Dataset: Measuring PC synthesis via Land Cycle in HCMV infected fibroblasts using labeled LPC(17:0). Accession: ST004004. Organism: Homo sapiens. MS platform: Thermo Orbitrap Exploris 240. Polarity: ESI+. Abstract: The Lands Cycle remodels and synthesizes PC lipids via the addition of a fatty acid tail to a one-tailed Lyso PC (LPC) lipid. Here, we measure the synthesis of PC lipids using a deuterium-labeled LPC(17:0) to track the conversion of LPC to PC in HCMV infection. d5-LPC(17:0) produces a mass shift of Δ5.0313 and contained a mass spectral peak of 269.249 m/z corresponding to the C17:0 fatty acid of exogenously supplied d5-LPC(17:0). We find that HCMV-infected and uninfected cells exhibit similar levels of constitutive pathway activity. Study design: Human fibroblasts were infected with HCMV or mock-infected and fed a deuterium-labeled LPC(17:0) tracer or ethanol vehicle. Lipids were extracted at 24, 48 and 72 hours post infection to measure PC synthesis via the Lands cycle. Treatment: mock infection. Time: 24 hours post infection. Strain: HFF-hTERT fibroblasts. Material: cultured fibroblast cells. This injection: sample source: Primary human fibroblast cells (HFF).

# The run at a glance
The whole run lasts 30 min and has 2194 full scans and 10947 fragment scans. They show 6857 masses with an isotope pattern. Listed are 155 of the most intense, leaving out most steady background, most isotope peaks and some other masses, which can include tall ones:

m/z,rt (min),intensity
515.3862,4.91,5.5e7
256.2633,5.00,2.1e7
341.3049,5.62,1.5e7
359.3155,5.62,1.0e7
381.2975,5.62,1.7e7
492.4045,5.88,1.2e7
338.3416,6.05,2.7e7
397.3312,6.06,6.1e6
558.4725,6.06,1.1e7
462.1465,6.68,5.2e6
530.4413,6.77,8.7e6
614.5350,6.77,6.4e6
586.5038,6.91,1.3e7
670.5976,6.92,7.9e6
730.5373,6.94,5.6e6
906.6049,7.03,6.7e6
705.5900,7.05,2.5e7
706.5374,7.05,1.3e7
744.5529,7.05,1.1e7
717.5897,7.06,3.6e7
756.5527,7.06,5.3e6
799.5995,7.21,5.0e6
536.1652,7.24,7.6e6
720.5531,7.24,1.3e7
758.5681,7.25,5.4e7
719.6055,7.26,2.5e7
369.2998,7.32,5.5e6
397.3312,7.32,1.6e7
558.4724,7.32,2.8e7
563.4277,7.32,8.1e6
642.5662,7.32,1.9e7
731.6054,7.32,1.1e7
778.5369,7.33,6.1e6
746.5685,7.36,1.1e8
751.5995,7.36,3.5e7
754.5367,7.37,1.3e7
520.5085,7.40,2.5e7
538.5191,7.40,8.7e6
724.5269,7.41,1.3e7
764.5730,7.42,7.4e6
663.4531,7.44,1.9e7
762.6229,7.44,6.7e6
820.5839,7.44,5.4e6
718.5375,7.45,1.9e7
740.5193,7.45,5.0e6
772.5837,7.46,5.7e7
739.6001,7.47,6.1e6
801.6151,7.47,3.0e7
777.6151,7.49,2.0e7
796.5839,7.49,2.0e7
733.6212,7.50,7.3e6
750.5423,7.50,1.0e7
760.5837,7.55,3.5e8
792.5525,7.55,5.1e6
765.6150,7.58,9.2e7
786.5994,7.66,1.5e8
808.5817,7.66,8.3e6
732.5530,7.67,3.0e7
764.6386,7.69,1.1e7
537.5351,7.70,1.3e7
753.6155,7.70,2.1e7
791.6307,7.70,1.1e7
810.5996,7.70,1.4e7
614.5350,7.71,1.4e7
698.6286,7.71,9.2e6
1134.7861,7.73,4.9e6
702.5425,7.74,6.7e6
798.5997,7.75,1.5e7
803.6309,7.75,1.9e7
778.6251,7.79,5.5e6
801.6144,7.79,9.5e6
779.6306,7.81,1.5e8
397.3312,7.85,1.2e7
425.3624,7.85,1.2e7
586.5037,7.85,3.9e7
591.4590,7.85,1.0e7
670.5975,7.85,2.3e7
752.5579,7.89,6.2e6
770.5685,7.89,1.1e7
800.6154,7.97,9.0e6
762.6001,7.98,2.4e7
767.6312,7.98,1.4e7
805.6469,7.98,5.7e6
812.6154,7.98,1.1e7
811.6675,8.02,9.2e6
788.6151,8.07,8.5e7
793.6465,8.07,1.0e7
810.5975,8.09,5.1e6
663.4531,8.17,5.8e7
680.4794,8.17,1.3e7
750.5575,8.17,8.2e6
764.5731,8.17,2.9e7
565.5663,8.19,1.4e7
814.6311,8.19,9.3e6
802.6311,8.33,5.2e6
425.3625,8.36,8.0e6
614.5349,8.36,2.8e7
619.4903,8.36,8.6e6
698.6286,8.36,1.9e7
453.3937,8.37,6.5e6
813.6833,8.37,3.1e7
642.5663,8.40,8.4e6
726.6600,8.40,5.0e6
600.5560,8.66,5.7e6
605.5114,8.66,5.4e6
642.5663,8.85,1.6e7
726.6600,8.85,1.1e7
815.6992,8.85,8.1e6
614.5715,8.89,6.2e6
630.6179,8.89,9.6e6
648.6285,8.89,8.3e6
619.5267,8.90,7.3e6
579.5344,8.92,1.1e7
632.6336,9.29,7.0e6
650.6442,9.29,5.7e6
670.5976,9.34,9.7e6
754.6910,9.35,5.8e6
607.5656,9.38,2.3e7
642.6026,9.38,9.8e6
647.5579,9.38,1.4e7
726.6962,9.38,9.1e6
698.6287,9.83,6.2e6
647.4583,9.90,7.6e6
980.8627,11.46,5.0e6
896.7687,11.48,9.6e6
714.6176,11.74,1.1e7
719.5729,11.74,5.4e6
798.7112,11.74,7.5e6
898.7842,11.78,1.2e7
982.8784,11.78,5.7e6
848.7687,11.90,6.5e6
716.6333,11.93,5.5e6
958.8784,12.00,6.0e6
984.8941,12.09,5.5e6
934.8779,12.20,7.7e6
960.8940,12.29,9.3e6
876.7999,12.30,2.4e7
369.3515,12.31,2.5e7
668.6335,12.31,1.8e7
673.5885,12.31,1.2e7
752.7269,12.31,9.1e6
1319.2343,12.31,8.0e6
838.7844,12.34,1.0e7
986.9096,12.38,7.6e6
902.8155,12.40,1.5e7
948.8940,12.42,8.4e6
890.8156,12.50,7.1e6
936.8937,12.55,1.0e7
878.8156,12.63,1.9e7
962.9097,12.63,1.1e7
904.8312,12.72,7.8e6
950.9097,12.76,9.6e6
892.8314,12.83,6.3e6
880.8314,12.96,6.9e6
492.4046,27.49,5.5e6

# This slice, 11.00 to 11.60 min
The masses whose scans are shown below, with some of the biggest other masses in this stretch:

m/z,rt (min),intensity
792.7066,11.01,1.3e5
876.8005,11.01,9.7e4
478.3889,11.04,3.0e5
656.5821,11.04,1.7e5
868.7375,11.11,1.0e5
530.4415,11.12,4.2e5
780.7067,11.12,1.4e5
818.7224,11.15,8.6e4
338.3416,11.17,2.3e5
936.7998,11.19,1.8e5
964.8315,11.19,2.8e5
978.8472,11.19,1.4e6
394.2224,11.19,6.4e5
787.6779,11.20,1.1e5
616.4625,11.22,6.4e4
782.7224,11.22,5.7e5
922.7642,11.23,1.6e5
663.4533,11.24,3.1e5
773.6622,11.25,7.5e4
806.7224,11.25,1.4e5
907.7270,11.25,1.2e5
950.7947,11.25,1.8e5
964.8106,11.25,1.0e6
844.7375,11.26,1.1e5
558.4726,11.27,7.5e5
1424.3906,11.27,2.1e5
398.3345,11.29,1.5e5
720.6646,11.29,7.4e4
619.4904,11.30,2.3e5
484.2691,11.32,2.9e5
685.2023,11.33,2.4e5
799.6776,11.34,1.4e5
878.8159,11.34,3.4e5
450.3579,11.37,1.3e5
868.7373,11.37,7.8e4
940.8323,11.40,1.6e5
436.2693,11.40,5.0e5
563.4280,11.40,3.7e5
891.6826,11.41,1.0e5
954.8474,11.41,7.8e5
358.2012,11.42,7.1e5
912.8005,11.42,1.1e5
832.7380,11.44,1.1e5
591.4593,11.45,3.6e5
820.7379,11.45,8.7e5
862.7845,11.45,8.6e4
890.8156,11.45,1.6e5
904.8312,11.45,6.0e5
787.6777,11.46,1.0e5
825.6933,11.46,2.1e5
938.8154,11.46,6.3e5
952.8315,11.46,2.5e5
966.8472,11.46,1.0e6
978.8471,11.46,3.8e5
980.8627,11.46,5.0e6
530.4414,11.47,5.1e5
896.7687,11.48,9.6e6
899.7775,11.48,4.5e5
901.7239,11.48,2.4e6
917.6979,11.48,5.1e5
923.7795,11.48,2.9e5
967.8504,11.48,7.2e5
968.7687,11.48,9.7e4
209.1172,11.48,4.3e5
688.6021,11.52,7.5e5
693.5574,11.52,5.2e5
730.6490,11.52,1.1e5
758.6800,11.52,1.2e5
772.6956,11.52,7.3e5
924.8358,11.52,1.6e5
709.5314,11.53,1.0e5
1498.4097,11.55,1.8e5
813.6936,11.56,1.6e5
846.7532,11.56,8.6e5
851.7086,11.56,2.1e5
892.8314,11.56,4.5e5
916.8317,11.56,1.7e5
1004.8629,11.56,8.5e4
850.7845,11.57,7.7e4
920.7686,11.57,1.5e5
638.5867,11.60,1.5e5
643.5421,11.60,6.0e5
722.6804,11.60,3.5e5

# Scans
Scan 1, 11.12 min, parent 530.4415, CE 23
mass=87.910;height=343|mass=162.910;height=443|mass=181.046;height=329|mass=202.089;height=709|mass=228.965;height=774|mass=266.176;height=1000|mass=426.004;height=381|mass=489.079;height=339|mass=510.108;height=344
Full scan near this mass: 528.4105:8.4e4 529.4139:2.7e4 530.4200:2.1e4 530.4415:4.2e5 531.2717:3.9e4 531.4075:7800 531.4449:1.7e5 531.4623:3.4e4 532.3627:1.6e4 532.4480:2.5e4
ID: Ion formula probably C30H60NO6+. A better scan would help confirm this. Much of the strong signal is not assigned to this ion.

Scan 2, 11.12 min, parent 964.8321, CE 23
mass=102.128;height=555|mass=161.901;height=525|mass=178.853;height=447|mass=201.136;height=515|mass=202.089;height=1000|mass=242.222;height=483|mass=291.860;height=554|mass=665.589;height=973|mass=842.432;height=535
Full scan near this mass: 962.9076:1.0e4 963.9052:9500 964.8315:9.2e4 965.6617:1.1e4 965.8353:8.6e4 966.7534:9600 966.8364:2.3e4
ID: Ion formula probably C62H110NO6+. Much of the strong signal is not assigned to this ion.

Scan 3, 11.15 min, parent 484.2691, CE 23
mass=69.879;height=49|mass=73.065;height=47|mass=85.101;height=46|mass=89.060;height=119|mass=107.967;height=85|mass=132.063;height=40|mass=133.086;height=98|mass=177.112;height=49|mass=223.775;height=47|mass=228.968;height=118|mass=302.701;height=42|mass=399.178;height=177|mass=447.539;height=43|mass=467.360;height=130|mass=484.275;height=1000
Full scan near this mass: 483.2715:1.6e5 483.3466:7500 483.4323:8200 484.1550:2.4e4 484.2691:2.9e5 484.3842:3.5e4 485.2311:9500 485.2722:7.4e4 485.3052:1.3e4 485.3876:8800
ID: Unassigned.

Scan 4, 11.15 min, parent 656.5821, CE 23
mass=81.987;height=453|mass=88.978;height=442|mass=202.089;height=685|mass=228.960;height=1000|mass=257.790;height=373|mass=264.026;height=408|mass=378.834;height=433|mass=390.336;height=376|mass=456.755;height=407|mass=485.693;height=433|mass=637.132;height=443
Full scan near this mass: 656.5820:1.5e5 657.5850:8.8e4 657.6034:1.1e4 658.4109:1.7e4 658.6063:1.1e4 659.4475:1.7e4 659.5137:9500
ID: Reads as inorganic or metal-containing ion.

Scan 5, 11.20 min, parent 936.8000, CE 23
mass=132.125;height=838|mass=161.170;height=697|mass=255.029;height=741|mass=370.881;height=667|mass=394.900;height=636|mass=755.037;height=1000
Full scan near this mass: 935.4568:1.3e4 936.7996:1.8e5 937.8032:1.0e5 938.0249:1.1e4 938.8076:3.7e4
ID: Ion formula probably C60H106NO6+. Much of the strong signal is not assigned to this ion.

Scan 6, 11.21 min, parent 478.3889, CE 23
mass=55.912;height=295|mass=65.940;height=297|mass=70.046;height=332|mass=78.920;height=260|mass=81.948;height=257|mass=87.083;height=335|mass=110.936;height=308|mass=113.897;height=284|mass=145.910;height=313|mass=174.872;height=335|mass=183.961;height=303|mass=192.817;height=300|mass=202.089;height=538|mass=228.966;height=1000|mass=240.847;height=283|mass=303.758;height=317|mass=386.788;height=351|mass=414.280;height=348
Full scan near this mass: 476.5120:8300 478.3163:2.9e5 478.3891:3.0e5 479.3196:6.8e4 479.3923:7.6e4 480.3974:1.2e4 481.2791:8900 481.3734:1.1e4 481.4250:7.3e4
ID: Ion formula probably C29H52NO4+. A better scan would help confirm this. Much of the strong signal is not assigned to this ion.

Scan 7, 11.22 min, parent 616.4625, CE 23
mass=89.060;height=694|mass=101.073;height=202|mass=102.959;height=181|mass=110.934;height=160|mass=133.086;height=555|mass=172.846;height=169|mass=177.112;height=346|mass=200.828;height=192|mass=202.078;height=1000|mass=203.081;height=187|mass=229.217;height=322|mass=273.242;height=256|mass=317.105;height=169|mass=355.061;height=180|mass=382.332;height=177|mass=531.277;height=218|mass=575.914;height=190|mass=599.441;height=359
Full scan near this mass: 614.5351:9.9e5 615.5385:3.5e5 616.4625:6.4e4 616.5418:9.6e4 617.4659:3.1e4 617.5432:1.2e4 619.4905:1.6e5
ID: Ion formula probably C30H66NO11+. The call may need more than this one scan. The spectrum may be mixed.

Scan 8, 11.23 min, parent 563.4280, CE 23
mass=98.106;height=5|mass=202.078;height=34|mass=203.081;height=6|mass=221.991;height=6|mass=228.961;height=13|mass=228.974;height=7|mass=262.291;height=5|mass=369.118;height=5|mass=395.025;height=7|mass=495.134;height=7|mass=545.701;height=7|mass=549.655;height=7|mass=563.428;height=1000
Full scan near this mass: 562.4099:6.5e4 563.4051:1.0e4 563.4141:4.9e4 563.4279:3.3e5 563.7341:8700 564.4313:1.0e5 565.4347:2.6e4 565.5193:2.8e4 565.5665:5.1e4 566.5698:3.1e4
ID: The ion is C32H60NaO6+. This ion alone may not settle the call.

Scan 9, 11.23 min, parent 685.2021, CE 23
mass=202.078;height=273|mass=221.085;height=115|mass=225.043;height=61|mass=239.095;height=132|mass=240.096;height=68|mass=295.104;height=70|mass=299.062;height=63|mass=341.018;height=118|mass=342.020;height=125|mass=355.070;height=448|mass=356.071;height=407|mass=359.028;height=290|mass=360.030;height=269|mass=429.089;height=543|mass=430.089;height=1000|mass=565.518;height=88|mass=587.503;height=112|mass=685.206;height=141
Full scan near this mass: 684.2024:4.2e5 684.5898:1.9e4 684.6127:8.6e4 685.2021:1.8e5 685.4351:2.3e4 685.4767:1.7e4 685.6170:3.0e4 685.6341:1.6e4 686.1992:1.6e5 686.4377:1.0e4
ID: Reads as siloxane background ion. The spectrum may be mixed.

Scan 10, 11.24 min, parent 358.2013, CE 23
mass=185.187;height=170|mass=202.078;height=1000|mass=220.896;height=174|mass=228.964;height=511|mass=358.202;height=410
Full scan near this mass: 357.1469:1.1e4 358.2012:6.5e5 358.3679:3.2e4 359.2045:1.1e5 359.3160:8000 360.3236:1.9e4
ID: Ion formula probably C21H28NO4+. A better scan would help confirm this.

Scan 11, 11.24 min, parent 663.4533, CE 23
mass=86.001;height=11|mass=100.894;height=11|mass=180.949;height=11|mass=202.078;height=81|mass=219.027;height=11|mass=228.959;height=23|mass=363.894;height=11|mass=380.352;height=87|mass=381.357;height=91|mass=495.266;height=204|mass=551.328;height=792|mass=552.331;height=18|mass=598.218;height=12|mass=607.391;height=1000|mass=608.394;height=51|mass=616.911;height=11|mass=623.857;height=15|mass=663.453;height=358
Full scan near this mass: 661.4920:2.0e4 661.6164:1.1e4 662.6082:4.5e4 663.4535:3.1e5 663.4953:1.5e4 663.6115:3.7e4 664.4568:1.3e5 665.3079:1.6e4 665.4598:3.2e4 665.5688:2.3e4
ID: [M+H]+ of C42H63O4P, probably Tris(2,4-di-tert-butylphenyl)phosphate, CC(C)(C)c1ccc(OP(=O)(Oc2ccc(C(C)(C)C)cc2C(C)(C)C)Oc2ccc(C(C)(C)C)cc2C(C)(C)C)c(C(C)(C)C)c1.
Assigned peaks: 495.266 C30H40O4P+ | 551.328 C34H48O4P+ | 607.391 C38H56O4P+ | 663.453 C42H64O4P+ precursor
Ranked candidates for C42H63O4P [M+H]+: Tris(2,4-di-tert-butylphenyl)phosphate, CC(C)(C)c1ccc(OP(=O)(Oc2ccc(C(C)(C)C)cc2C(C)(C)C)Oc2ccc(C(C)(C)C)cc2C(C)(C)C)c(C(C)(C)C)c1, p=0.78 | none of these, p=0.22

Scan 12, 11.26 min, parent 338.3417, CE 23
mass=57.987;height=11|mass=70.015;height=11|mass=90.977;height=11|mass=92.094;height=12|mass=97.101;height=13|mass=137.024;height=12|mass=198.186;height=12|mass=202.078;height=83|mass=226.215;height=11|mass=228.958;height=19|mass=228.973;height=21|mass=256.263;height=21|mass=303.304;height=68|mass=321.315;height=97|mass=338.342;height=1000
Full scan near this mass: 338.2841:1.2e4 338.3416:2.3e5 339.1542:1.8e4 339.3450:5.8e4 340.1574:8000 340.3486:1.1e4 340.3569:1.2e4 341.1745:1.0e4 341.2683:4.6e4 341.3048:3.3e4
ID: Tentatively the lipid FA 22:1 amide (C22H43NO, [M+H]+). A better scan would help confirm this.
Assigned peaks: 97.101 C7H13+ | 198.186 C12H24NO+ | 256.263 C16H34NO+ | 303.304 C22H39+ | 321.315 C22H41O+ | 338.342 C22H44NO+ precursor

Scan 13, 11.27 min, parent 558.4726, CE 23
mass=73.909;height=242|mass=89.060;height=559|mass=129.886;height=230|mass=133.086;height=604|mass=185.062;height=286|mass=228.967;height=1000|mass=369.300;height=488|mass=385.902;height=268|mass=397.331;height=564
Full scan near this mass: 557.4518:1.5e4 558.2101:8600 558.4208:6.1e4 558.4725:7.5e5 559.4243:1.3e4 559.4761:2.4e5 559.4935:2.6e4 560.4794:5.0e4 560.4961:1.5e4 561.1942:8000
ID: The ion is C32H64NO6+.
Assigned peaks: 369.300 C22H41O4+ | 397.331 C24H45O4+

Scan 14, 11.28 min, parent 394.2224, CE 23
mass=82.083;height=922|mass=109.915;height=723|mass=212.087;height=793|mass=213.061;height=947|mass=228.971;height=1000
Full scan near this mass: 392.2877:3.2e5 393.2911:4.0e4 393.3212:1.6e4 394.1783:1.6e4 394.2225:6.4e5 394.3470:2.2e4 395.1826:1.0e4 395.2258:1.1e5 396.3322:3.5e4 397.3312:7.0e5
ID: Ion formula probably C21H32NO6+. A better scan would help confirm this.

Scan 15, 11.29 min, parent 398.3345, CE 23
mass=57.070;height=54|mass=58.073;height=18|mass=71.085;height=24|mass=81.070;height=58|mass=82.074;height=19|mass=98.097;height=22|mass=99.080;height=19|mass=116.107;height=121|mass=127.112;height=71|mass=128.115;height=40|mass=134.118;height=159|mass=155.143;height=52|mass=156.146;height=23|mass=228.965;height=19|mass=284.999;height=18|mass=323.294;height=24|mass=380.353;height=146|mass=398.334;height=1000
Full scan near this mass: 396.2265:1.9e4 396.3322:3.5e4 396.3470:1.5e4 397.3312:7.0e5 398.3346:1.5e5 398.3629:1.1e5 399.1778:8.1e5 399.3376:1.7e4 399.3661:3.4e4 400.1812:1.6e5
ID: The ion is C24H45O4+. What was isolated is the M+1 isotope of that ion.

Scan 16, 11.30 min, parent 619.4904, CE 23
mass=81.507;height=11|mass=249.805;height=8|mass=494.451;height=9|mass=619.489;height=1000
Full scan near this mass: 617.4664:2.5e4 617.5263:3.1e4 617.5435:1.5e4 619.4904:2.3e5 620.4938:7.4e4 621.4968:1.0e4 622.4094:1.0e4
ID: The ion is C36H68NaO6+. This ion alone may not settle the call.

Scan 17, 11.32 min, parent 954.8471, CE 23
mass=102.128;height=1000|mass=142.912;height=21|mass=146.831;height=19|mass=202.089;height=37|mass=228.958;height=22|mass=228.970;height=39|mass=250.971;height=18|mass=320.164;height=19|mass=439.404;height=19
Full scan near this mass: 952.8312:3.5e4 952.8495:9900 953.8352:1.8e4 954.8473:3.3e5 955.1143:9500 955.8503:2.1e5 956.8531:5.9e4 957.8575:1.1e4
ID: Ion formula probably C61H112NO6+.

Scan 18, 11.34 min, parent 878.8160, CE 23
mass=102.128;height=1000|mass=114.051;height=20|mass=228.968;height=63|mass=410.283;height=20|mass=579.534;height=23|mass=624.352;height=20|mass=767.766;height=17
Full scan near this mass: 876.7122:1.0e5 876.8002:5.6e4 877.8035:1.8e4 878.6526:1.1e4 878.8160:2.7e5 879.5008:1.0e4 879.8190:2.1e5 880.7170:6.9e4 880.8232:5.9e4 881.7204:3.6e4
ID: The ion is C55H108NO6+. A better scan would help confirm this.

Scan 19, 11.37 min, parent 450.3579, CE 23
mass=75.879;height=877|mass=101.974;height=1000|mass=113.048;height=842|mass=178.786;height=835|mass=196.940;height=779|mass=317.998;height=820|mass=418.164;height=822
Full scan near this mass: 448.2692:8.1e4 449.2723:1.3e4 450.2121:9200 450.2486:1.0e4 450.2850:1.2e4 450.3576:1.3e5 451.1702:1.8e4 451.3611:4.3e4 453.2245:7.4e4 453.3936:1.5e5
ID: Ion formula probably C27H48NO4+. A better scan would help confirm this. Much of the strong signal is not assigned to this ion.

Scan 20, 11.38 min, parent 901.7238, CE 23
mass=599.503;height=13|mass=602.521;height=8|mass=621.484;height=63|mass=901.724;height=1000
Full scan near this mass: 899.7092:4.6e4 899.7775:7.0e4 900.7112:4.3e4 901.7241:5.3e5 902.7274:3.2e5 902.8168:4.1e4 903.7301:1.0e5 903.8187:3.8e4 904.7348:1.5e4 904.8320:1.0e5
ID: Ion formula probably C57H98NaO6+.
Assigned peaks: 599.503 C39H67O4+ | 621.484 C39H66NaO4+ | 901.724 C57H98NaO6+ precursor

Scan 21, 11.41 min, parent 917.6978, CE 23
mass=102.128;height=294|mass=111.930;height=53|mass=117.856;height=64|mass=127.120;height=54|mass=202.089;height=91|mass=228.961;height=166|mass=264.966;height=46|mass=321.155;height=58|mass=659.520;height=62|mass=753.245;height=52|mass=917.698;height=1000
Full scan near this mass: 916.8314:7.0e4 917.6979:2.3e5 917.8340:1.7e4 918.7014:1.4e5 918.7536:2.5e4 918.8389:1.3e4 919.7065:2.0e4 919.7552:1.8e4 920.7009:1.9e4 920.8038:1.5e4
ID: Comes out with scan 20, and the two masses fit one molecule, C57H98O6, as [M+Na]+ there and [M+K]+ here. That would make the ion C57H98KO6+.

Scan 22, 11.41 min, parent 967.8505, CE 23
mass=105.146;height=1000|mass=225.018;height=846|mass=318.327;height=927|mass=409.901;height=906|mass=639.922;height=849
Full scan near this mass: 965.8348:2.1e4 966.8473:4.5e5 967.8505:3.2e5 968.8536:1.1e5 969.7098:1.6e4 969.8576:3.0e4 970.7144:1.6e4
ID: Ion formula probably C62H112NO6+. What was isolated is the M+1 isotope of that ion.

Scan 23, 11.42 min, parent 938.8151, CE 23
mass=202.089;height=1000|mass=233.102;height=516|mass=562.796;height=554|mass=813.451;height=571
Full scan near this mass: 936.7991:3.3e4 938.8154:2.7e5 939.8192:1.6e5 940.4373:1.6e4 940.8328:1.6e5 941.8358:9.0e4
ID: Ion formula probably C60H108NO6+. Much of the strong signal is not assigned to this ion.

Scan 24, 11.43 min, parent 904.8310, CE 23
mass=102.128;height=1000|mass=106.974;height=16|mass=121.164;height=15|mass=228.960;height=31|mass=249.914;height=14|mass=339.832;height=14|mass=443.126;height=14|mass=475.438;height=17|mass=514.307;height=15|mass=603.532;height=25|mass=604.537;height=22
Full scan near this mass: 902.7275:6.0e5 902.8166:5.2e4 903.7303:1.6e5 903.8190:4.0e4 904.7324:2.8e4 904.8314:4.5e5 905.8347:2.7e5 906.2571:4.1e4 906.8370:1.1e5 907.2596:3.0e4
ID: Ion formula probably C57H110NO6+.

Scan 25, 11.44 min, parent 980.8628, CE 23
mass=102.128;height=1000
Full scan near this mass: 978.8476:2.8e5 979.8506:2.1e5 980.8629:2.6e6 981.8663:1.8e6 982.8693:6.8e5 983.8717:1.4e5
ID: Ion formula probably C63H114NO6+. A better scan would help confirm this.

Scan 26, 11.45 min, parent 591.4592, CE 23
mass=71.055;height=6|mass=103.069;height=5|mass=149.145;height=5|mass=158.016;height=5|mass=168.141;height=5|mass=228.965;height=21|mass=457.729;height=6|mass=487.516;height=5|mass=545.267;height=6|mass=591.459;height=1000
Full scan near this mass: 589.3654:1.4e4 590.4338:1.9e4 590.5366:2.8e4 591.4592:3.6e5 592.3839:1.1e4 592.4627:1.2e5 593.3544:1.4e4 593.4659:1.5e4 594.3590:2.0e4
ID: The ion is C34H64NaO6+. This ion alone may not settle the call.

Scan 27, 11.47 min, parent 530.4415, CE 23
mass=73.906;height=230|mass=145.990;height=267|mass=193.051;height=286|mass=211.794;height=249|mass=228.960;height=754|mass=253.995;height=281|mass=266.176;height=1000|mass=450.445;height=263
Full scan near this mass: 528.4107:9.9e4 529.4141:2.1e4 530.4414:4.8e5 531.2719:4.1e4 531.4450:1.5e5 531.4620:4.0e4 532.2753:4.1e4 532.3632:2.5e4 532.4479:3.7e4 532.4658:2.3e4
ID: Ion formula probably C30H60NO6+. A better scan would help confirm this.

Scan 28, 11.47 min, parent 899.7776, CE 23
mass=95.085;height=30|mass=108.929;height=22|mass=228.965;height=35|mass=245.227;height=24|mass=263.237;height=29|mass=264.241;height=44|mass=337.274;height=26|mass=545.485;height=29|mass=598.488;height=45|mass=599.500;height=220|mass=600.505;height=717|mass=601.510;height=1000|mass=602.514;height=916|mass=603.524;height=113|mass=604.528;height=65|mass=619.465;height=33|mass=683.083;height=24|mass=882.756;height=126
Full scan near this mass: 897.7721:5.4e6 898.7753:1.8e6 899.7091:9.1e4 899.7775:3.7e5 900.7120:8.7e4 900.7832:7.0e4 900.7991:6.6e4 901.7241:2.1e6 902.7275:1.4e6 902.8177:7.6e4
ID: Ion formula probably C56H103N2O6+. This ion alone may not settle the call.
Assigned peaks: 599.500 C34H67N2O6+ | 602.514 C38H68NO4+ | 604.528 C38H70NO4+ | 882.756 C56H100NO6+

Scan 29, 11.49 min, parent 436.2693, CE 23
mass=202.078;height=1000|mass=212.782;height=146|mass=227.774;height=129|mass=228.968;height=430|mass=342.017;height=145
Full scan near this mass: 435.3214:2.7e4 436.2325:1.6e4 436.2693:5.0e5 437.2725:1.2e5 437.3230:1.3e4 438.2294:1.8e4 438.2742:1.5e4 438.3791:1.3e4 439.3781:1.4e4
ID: Ion formula probably C24H38NO6+.
Assigned peaks: 202.078 C16H10+•
Ranked candidates for C24H34O6 [M+NH4]+: COCC(Cc1ccc(OC)c(OC)c1)C(COC)Cc1ccc(OC)c(OC)c1, p=0.11 | none of these, p=0.89

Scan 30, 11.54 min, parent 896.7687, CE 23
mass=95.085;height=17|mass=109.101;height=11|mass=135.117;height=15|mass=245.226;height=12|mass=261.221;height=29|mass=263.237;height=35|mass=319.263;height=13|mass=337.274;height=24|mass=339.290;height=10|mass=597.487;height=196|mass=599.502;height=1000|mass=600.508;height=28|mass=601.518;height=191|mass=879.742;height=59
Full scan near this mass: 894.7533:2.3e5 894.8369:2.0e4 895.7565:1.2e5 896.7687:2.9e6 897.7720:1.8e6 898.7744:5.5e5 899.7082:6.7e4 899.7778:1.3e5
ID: Comes out with scan 20, and together they fit one molecule, C57H98O6, as [M+Na]+ there and [M+NH4]+ here. triacylglycerol; TG 54:6; C57H98O6; [M+NH4]+.
Assigned peaks: 597.487 C39H65O4+ | 599.502 C39H67O4+ | 601.518 C39H69O4+ | 879.742 C57H99O6+

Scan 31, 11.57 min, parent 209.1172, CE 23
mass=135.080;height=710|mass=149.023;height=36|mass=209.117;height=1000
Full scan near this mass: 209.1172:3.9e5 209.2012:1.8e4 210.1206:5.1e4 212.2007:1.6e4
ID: Ion C12H17O3+, likely [M+H]+ of C12H16O3; structure open.
Assigned peaks: 135.080 C9H11O+ | 209.117 C12H17O3+ precursor

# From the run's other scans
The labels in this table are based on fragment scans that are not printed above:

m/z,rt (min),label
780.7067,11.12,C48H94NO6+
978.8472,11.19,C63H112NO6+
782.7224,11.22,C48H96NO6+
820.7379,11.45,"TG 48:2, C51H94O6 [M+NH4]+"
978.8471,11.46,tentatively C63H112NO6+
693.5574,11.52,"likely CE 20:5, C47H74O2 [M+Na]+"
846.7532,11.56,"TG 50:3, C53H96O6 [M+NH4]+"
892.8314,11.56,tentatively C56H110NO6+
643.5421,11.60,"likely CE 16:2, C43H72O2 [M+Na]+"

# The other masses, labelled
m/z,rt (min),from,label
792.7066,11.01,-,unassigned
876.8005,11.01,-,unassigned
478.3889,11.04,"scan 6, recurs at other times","tentatively C29H52NO4+ (the spectrum may be mixed) (perhaps background, or a peak's tail)"
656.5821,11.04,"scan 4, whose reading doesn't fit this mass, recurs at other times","unassigned (perhaps background, or a peak's tail)"
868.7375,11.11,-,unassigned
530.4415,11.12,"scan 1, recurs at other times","tentatively C30H60NO6+ (the spectrum may be mixed) (perhaps background, or a peak's tail)"
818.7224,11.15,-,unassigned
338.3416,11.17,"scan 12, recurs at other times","tentatively FA 22:1 amide, C22H43NO [M+H]+, usually a lab contaminant (perhaps background, or a peak's tail)"
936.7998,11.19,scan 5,tentatively C60H106NO6+ (the spectrum may be mixed)
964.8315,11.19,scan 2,tentatively C62H110NO6+ (the spectrum may be mixed)
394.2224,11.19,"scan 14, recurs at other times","tentatively C21H32NO6+ (perhaps background, or a peak's tail)"
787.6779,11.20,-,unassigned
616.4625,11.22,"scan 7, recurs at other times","tentatively C30H66NO11+ (the spectrum may be mixed) (perhaps background, or a peak's tail)"
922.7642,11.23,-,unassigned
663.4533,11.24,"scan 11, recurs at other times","likely Tris(2,4-di-tert-butylphenyl)phosphate, C42H63O4P [M+H]+, usually a lab contaminant (perhaps background, or a peak's tail)"
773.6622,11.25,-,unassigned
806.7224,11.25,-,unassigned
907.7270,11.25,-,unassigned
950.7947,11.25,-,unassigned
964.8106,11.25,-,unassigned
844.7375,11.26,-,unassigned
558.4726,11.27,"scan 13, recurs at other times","C32H64NO6+ (perhaps background, or a peak's tail)"
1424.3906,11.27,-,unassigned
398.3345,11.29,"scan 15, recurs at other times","perhaps an isotope peak of C24H45O4+ (perhaps background, or a peak's tail)"
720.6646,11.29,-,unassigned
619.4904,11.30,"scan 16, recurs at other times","probably C36H68NaO6+ (perhaps background, or a peak's tail)"
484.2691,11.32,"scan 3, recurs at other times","unassigned (perhaps background, or a peak's tail)"
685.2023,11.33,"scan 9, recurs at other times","probably a siloxane background ion (perhaps background, or a peak's tail)"
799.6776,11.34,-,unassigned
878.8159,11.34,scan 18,probably C55H108NO6+
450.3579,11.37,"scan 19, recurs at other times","tentatively C27H48NO4+ (the spectrum may be mixed) (perhaps background, or a peak's tail)"
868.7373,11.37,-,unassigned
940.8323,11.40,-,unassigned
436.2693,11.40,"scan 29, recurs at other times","tentatively C24H38NO6+ (perhaps background, or a peak's tail)"
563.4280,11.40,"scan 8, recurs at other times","probably C32H60NaO6+ (perhaps background, or a peak's tail)"
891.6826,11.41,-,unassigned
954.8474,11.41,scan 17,tentatively C61H112NO6+
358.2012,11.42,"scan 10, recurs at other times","tentatively C21H28NO4+ (perhaps background, or a peak's tail)"
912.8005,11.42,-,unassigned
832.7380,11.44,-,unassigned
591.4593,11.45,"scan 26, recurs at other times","probably C34H64NaO6+ (perhaps background, or a peak's tail)"
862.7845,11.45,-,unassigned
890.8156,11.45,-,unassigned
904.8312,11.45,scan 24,tentatively C57H110NO6+
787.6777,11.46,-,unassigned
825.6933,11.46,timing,probably [M+Na]+ of the molecule that gives 820.7379 (TG 48:2)
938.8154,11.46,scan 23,tentatively C60H108NO6+ (the spectrum may be mixed)
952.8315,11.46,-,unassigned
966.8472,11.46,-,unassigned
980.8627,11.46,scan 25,tentatively C63H114NO6+
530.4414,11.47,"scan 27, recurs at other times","tentatively C30H60NO6+ (perhaps background, or a peak's tail)"
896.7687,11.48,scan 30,"TG 54:6, C57H98O6 [M+NH4]+"
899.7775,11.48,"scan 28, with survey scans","probably an isotope peak of 896.7687, and not the ion that its scan alone suggests"
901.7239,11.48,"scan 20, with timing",probably [M+Na]+ of the molecule that gives 896.7687 (TG 54:6)
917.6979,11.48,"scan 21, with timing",probably [M+K]+ of the molecule that gives 896.7687 (TG 54:6)
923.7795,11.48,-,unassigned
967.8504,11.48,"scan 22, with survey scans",probably an isotope peak of 966.8472
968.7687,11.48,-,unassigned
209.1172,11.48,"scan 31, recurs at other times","probably C12H16O3 [M+H]+ (perhaps background, or a peak's tail)"
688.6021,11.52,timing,probably [M+NH4]+ of the molecule that gives 693.5574 (likely CE 20:5)
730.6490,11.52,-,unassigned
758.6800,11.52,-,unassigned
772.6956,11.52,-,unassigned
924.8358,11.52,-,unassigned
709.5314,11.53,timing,probably [M+K]+ of the molecule that gives 693.5574 (likely CE 20:5)
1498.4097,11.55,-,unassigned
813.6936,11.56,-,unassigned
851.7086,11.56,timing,probably [M+Na]+ of the molecule that gives 846.7532 (TG 50:3)
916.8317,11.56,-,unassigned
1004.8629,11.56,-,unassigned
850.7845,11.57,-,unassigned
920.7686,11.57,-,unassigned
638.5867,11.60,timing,probably [M+NH4]+ of the molecule that gives 643.5421 (likely CE 16:2)
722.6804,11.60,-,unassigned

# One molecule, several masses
- At 11.45 min, 2 masses probably come from one molecule, TG 48:2 (C51H94O6): 820.7379 [M+NH4]+ and 825.6933 [M+Na]+.
- At 11.48 min, 3 masses probably come from one molecule, TG 54:6 (C57H98O6): 896.7687 [M+NH4]+, 901.7239 [M+Na]+ and 917.6979 [M+K]+.
- At 11.52 min, 3 masses probably come from one molecule, likely CE 20:5 (C47H74O2): 693.5574 [M+Na]+, 688.6021 [M+NH4]+ and 709.5314 [M+K]+.
- At 11.56 min, 2 masses probably come from one molecule, TG 50:3 (C53H96O6): 846.7532 [M+NH4]+ and 851.7086 [M+Na]+.
- At 11.60 min, 2 masses probably come from one molecule, likely CE 16:2 (C43H72O2): 643.5421 [M+Na]+ and 638.5867 [M+NH4]+.